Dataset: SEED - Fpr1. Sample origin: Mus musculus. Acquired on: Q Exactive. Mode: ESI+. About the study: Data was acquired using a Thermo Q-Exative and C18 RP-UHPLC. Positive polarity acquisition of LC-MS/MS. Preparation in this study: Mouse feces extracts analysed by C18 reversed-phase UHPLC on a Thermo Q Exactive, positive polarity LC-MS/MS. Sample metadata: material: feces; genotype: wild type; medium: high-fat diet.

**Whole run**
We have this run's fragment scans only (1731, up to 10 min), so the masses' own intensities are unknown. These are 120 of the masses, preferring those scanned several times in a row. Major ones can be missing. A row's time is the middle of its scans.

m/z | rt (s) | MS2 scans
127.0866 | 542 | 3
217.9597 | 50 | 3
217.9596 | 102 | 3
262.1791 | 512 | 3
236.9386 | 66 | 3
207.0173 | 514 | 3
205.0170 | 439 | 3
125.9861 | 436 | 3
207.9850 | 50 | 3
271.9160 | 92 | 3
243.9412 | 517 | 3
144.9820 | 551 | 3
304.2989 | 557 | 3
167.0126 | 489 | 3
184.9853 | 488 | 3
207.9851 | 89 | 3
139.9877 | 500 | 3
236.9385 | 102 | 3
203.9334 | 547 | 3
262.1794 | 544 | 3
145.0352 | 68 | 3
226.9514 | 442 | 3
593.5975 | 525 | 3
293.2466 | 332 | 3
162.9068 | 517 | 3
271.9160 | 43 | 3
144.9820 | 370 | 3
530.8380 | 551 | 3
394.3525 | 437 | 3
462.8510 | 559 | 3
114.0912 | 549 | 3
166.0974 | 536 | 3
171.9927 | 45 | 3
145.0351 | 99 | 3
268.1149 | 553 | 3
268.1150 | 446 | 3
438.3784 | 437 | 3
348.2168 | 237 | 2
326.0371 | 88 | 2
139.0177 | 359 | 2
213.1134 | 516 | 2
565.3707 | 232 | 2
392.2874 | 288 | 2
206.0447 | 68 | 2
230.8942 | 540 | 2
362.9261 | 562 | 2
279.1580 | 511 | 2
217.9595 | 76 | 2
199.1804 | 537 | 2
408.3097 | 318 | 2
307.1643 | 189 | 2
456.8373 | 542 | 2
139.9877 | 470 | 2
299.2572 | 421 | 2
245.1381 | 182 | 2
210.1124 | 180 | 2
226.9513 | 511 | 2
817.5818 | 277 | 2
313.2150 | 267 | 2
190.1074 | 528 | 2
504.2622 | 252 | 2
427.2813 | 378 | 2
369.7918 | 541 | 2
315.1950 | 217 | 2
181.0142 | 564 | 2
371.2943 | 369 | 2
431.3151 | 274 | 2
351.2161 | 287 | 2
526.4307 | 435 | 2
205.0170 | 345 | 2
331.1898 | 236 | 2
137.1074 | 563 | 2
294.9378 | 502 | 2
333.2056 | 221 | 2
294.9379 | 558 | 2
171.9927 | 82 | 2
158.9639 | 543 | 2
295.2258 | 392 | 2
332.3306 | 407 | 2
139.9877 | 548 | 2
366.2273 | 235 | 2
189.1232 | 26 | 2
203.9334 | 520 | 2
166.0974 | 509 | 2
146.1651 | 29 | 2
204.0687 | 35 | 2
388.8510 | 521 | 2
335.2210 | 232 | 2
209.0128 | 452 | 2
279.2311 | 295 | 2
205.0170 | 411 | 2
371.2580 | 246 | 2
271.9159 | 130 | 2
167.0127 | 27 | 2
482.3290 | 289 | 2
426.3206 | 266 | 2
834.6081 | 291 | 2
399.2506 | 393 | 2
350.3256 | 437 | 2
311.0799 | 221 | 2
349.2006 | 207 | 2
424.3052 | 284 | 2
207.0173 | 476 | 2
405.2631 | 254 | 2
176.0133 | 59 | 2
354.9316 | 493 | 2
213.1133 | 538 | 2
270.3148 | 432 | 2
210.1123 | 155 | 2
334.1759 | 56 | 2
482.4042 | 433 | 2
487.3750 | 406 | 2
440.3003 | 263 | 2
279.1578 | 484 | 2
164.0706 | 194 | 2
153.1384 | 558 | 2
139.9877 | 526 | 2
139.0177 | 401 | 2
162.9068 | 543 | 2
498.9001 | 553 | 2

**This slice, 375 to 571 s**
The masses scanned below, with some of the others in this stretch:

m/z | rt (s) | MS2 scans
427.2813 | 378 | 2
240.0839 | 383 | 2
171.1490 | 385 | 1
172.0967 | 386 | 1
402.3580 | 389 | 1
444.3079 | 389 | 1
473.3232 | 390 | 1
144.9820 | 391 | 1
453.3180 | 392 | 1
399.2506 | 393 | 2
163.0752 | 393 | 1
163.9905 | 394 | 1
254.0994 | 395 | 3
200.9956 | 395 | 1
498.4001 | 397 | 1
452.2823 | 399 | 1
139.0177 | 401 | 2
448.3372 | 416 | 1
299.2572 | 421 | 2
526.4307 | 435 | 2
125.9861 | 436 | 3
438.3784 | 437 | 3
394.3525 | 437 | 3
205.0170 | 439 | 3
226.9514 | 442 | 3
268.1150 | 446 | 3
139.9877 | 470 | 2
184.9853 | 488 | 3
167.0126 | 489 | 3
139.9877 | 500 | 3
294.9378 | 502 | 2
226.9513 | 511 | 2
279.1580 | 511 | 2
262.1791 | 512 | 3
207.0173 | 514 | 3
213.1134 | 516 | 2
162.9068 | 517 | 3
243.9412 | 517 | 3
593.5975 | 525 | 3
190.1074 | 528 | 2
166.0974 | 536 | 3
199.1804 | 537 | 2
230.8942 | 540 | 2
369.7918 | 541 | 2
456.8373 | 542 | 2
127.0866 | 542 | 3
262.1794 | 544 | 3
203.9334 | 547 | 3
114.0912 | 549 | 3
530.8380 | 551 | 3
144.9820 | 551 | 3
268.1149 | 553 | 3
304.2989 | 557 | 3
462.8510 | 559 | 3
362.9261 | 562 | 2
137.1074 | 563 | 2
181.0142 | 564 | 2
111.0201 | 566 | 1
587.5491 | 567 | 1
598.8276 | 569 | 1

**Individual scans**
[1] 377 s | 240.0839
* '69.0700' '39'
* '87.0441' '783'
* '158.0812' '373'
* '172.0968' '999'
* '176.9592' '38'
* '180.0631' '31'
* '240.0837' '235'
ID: Ion C9H15NNaO5+, likely [M+Na]+ of C9H15NO5; structure open. Another ion of the same compound would help confirm this. Estimated probability 0.84.
Fragment ions: 87.0441 = C4H7O2+; 158.0812 = C7H12NO3+ loss of C2H3NaO2; 172.0968 = C8H14NO3+ loss of CHNaO2; 240.0837 = C9H15NNaO5+ (precursor)

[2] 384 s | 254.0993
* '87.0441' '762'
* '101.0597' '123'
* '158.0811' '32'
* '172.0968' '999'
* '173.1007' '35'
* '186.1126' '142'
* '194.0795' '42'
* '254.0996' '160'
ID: Tentatively 2-[acetyl(2-acetyloxyethyl)amino]ethyl acetate, CC(=O)OCCN(CCOC(C)=O)C(C)=O (C10H17NO5, [M+Na]+). Estimated probability 0.65.
Fragment ions: 87.0441 = C4H7O2+; 101.0597 = C5H9O2+; 172.0968 = C8H14NO3+ loss of C2H3NaO2; 186.1126 = C9H16NO3+ loss of CHNaO2; 194.0795 = C8H13NNaO3+ loss of C2H4O2; 254.0996 = C10H17NNaO5+ (precursor)
Ranked candidates for C10H17NO5 [M+Na]+: 2-[acetyl(2-acetyloxyethyl)amino]ethyl acetate, CC(=O)OCCN(CCOC(C)=O)C(C)=O: 0.65; none of these: 0.35

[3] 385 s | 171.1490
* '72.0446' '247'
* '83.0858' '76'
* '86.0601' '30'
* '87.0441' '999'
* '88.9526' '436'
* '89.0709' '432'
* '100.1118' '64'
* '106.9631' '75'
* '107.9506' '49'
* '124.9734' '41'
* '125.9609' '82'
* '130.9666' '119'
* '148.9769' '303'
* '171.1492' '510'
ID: Ion C9H19N2O+, likely [M+H]+ of C9H18N2O; structure open. Much of the strong signal is not assigned to this ion.

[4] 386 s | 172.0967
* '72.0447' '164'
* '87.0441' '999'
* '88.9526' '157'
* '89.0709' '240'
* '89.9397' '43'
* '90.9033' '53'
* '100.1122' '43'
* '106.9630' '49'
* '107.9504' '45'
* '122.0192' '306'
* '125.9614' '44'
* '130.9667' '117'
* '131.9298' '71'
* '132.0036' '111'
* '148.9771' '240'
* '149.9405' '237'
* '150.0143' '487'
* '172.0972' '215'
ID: Tentative composition C8H14NO3+. Much of the strong signal is not assigned to this ion.

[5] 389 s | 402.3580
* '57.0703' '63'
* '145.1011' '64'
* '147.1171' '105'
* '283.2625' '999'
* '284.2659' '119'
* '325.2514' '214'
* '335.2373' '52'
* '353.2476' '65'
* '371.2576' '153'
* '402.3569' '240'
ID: [M]+ of C23H48NO4; a weak lead is 2-hexadecanoyloxyethyl-bis(2-hydroxyethyl)-methylazanium, CCCCCCCCCCCCCCCC(=O)OCC[N+](C)(CCO)CCO or something close to it. This scan alone may not settle the call. Estimated probability 0.64.
Fragment ions: 57.0703 = C4H9+; 145.1011 = C11H13+; 147.1171 = C11H15+; 283.2625 = C18H35O2+; 402.3569 = C23H48NO4+ (precursor)

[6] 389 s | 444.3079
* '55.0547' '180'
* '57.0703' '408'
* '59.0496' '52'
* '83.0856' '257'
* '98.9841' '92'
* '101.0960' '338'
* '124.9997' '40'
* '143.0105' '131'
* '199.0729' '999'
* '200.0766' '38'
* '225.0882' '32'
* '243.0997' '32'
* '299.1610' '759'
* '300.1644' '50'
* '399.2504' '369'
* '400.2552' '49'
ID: Ion C20H47NO7P+, likely [M+NH4]+ of C20H43O7P; structure open. Estimated probability 0.88.
Fragment ions: 55.0547 = C4H7+; 57.0703 = C4H9+; 59.0496 = C3H7O+; 83.0856 = C6H11+; 98.9841 = H4O4P+; 101.0960 = C6H13O+; 143.0105 = C2H8O5P+; 199.0729 = C6H16O5P+; 299.1610 = C12H28O6P+; 399.2504 = C18H40O7P+ loss of C2H7N

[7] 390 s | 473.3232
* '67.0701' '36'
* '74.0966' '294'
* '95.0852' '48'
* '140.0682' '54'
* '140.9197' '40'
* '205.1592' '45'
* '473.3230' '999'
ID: Composition C27H46NaO5+; not identified further. Another ion of the same compound would help confirm this.

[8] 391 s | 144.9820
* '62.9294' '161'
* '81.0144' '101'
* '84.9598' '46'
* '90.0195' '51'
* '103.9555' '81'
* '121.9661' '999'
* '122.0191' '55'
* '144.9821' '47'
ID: Likely inorganic or metal-containing ion. This scan alone may not settle the call. Estimated probability 0.78.

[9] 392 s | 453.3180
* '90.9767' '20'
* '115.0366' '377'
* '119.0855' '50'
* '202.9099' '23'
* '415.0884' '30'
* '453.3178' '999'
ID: Tentative composition C24H46NaO6+. Estimated probability 0.52.
Fragment ions: 115.0366 = C3H8NaO3+; 119.0855 = C9H11+; 453.3178 = C24H46NaO6+ (precursor)
Ranked candidates for C24H46O6 [M+Na]+: Sorbitan stearate, CCCCCCCCCCCCCCCCCC(=O)OCC(O)C1OCC(O)C1O: 0.14; none of these: 0.86

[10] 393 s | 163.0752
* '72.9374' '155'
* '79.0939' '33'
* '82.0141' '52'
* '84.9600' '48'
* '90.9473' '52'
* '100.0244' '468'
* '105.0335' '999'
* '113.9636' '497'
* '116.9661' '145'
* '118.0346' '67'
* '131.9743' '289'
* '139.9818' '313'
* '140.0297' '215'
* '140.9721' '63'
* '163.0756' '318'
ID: Composition C10H11O2+; not identified further. This scan alone may not settle the call. Much of the strong signal is not assigned to this ion.

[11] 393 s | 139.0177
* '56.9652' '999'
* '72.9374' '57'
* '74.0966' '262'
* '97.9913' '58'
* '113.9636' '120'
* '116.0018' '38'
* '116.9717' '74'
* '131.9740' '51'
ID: Likely inorganic or metal-containing ion. Estimated probability 0.80.

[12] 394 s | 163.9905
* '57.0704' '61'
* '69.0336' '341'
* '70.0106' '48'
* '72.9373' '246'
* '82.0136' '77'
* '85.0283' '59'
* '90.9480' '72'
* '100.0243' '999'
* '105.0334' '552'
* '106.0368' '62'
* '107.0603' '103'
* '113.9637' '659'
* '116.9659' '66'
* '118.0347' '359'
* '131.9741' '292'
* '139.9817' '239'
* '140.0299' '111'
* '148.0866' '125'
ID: Probably not a sample metabolite as such: iron adduct ion, FeC5H6N3+. Estimated probability 0.88.

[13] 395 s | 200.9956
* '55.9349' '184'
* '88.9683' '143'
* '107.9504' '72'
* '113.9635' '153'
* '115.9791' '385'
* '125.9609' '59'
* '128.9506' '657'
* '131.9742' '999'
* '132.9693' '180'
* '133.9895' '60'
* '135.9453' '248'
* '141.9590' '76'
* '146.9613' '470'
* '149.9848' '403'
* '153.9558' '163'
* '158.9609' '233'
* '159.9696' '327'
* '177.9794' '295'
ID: Likely inorganic or metal-containing ion. Estimated probability 0.80.

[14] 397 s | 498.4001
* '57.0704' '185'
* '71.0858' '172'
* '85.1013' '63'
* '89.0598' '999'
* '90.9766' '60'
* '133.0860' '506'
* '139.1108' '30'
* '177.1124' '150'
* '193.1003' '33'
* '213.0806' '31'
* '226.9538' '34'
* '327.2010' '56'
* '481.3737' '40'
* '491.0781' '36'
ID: [M+NH4]+ of C25H52O8; a weak lead is CCCCCCCCCCCOCCOCCOCCOCCOCCOCCOCCO or something close to it. Estimated probability 0.69.
Fragment ions: 57.0704 = C4H9+; 71.0858 = C5H11+; 85.1013 = C6H13+; 89.0598 = C4H9O2+; 133.0860 = C6H13O3+; 177.1124 = C8H17O4+; 327.2010 = C14H31O8+

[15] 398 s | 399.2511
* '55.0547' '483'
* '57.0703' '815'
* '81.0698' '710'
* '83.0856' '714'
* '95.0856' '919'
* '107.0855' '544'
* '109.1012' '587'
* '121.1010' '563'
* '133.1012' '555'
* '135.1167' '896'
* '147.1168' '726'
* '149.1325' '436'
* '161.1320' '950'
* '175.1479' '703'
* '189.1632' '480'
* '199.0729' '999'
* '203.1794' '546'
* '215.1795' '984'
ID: [M+H]+ of C18H39O7P; probably Tri(butoxyethyl)phosphate, CCCCOCCOP(=O)(OCCOCCCC)OCCOCCCC or a near isomer. Estimated probability 0.76.
Fragment ions: 55.0547 = C4H7+; 57.0703 = C4H9+; 81.0698 = C6H9+; 83.0856 = C6H11+; 95.0856 = C7H11+; 107.0855 = C8H11+; 109.1012 = C8H13+; 121.1010 = C9H13+; 133.1012 = C10H13+; 135.1167 = C10H15+; 147.1168 = C11H15+; 149.1325 = C11H17+; 161.1320 = C12H17+; 175.1479 = C13H19+; 189.1632 = C14H21+; 199.0729 = C6H16O5P+; 203.1794 = C15H23+; 215.1795 = C16H23+
Ranked candidates for C18H39O7P [M+H]+: Tri(butoxyethyl)phosphate, CCCCOCCOP(=O)(OCCOCCCC)OCCOCCCC: 0.48; tris(6-hydroxyhexyl) phosphate, O=P(OCCCCCCO)(OCCCCCCO)OCCCCCCO: 0.07; none of these: 0.45

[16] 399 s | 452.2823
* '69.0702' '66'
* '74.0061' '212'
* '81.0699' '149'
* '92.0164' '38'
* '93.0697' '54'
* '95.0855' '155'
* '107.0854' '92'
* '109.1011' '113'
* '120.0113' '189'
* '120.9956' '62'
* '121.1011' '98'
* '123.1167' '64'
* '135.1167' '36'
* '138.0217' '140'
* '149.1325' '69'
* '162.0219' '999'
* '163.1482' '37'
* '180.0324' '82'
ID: Tentatively CC(=O)NC(CS(=O)CC=C(C)CCC=C(C)CCC=C(C)CCC=C(C)C)C(=O)O (C25H41NO4S, [M+H]+). Estimated probability 0.53.
Fragment ions: 69.0702 = C5H9+; 74.0061 = C2H4NS+; 81.0699 = C6H9+; 93.0697 = C7H9+; 95.0855 = C7H11+; 107.0854 = C8H11+; 109.1011 = C8H13+; 120.0113 = C3H6NO2S+; 120.9956 = C3H5O3S+; 121.1011 = C9H13+; 123.1167 = C9H15+; 138.0217 = C3H8NO3S+; 149.1325 = C11H17+; 162.0219 = C5H8NO3S+; 180.0324 = C5H10NO4S+
Ranked candidates for C25H41NO4S [M+H]+: CC(=O)NC(CS(=O)CC=C(C)CCC=C(C)CCC=C(C)CCC=C(C)C)C(=O)O: 0.53; none of these: 0.47

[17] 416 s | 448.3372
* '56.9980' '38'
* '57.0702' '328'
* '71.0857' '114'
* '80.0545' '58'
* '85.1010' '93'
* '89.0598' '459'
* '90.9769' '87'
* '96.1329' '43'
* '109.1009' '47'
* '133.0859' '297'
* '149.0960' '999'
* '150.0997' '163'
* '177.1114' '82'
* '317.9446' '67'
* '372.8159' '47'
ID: Fragments with one fitting formula: 149.0960 C10H13O+, 133.0859 C6H13O3+, 89.0598 C4H9O2+, 85.1010 C6H13+, 71.0857 C5H11+, 57.0702 C4H9+. Commonly read as 133.0859 (polyethylene glycol unit), 89.0598 (polyethylene glycol unit), though other structures fit. Ranked ion formulas (unconfirmed): C22H46N3O6+ 0.10.

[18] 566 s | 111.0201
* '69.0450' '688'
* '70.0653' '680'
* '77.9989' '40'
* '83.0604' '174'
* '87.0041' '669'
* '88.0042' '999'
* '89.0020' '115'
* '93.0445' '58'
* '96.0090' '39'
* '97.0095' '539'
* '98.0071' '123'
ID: No confident match or formula.

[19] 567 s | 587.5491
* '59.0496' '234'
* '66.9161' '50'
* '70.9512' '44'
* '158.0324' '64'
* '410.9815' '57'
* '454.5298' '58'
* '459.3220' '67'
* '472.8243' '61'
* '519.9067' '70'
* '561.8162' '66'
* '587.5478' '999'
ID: Likely inorganic or metal-containing ion. Estimated probability 0.65.

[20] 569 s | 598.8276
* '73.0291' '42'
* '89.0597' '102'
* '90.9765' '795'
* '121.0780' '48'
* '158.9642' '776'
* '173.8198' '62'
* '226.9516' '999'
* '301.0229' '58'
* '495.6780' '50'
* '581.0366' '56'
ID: Likely inorganic or metal-containing ion. Estimated probability 0.80.

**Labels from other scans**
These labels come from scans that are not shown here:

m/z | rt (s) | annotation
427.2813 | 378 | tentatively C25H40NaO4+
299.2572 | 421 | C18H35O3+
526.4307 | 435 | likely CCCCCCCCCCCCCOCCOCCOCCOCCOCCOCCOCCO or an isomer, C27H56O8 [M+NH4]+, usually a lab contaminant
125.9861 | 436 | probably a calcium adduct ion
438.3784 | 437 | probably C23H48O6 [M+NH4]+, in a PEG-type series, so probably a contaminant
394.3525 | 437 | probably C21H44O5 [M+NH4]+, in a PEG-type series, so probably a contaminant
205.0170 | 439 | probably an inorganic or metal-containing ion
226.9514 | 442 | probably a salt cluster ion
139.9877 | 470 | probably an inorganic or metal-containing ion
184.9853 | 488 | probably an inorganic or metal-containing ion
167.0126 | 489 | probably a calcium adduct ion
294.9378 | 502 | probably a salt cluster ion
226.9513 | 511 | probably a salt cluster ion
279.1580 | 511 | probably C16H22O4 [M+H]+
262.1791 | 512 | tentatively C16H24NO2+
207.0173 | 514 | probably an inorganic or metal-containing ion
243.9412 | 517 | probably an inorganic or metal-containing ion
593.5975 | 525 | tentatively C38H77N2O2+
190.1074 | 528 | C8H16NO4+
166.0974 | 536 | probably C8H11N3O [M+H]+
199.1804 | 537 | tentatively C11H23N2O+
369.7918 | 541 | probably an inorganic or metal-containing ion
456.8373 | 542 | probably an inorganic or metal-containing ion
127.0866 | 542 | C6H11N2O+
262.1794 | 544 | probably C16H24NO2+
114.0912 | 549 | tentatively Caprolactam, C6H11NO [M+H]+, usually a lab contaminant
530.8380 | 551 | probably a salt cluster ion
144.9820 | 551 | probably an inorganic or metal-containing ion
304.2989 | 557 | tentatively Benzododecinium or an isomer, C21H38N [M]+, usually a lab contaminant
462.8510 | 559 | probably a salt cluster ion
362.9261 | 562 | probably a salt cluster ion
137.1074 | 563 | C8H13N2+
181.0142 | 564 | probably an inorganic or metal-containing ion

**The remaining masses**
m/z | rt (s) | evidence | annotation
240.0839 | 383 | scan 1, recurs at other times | probably C9H15NO5 [M+Na]+ (perhaps background, or a peak's tail)
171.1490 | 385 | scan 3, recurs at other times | probably C9H18N2O [M+H]+ (the spectrum may be mixed) (perhaps background, or a peak's tail)
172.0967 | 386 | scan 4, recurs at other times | tentatively C8H14NO3+ (the spectrum may be mixed) (perhaps background, or a peak's tail)
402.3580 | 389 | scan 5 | tentatively 2-hexadecanoyloxyethyl-bis(2-hydroxyethyl)-methylazanium or an isomer, C23H48NO4 [M]+, usually a lab contaminant
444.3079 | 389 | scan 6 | probably C20H43O7P [M+NH4]+
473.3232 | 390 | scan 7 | probably C27H46NaO5+
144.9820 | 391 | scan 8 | probably an inorganic or metal-containing ion
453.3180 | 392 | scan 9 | tentatively C24H46NaO6+
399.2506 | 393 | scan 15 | likely Tri(butoxyethyl)phosphate or an isomer, C18H39O7P [M+H]+, usually a lab contaminant
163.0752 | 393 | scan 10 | probably C10H11O2+ (the spectrum may be mixed)
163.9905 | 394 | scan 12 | probably an iron adduct ion
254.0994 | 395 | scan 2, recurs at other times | tentatively 2-[acetyl(2-acetyloxyethyl)amino]ethyl acetate, C10H17NO5 [M+Na]+, usually a lab contaminant (perhaps background, or a peak's tail)
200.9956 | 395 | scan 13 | probably an inorganic or metal-containing ion
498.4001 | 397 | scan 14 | tentatively CCCCCCCCCCCOCCOCCOCCOCCOCCOCCOCCO or an isomer, C25H52O8 [M+NH4]+, usually a lab contaminant
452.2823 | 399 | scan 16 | tentatively CC(=O)NC(CS(=O)CC=C(C)CCC=C(C)CCC=C(C)CCC=C(C)C)C(=O)O, C25H41NO4S [M+H]+
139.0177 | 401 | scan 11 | probably an inorganic or metal-containing ion
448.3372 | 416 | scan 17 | unassigned
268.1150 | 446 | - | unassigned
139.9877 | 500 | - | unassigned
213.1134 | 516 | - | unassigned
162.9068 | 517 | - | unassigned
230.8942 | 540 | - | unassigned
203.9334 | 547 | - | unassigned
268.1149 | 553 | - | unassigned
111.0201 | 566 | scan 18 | unassigned
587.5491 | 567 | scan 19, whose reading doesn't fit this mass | unassigned
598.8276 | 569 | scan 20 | probably an inorganic or metal-containing ion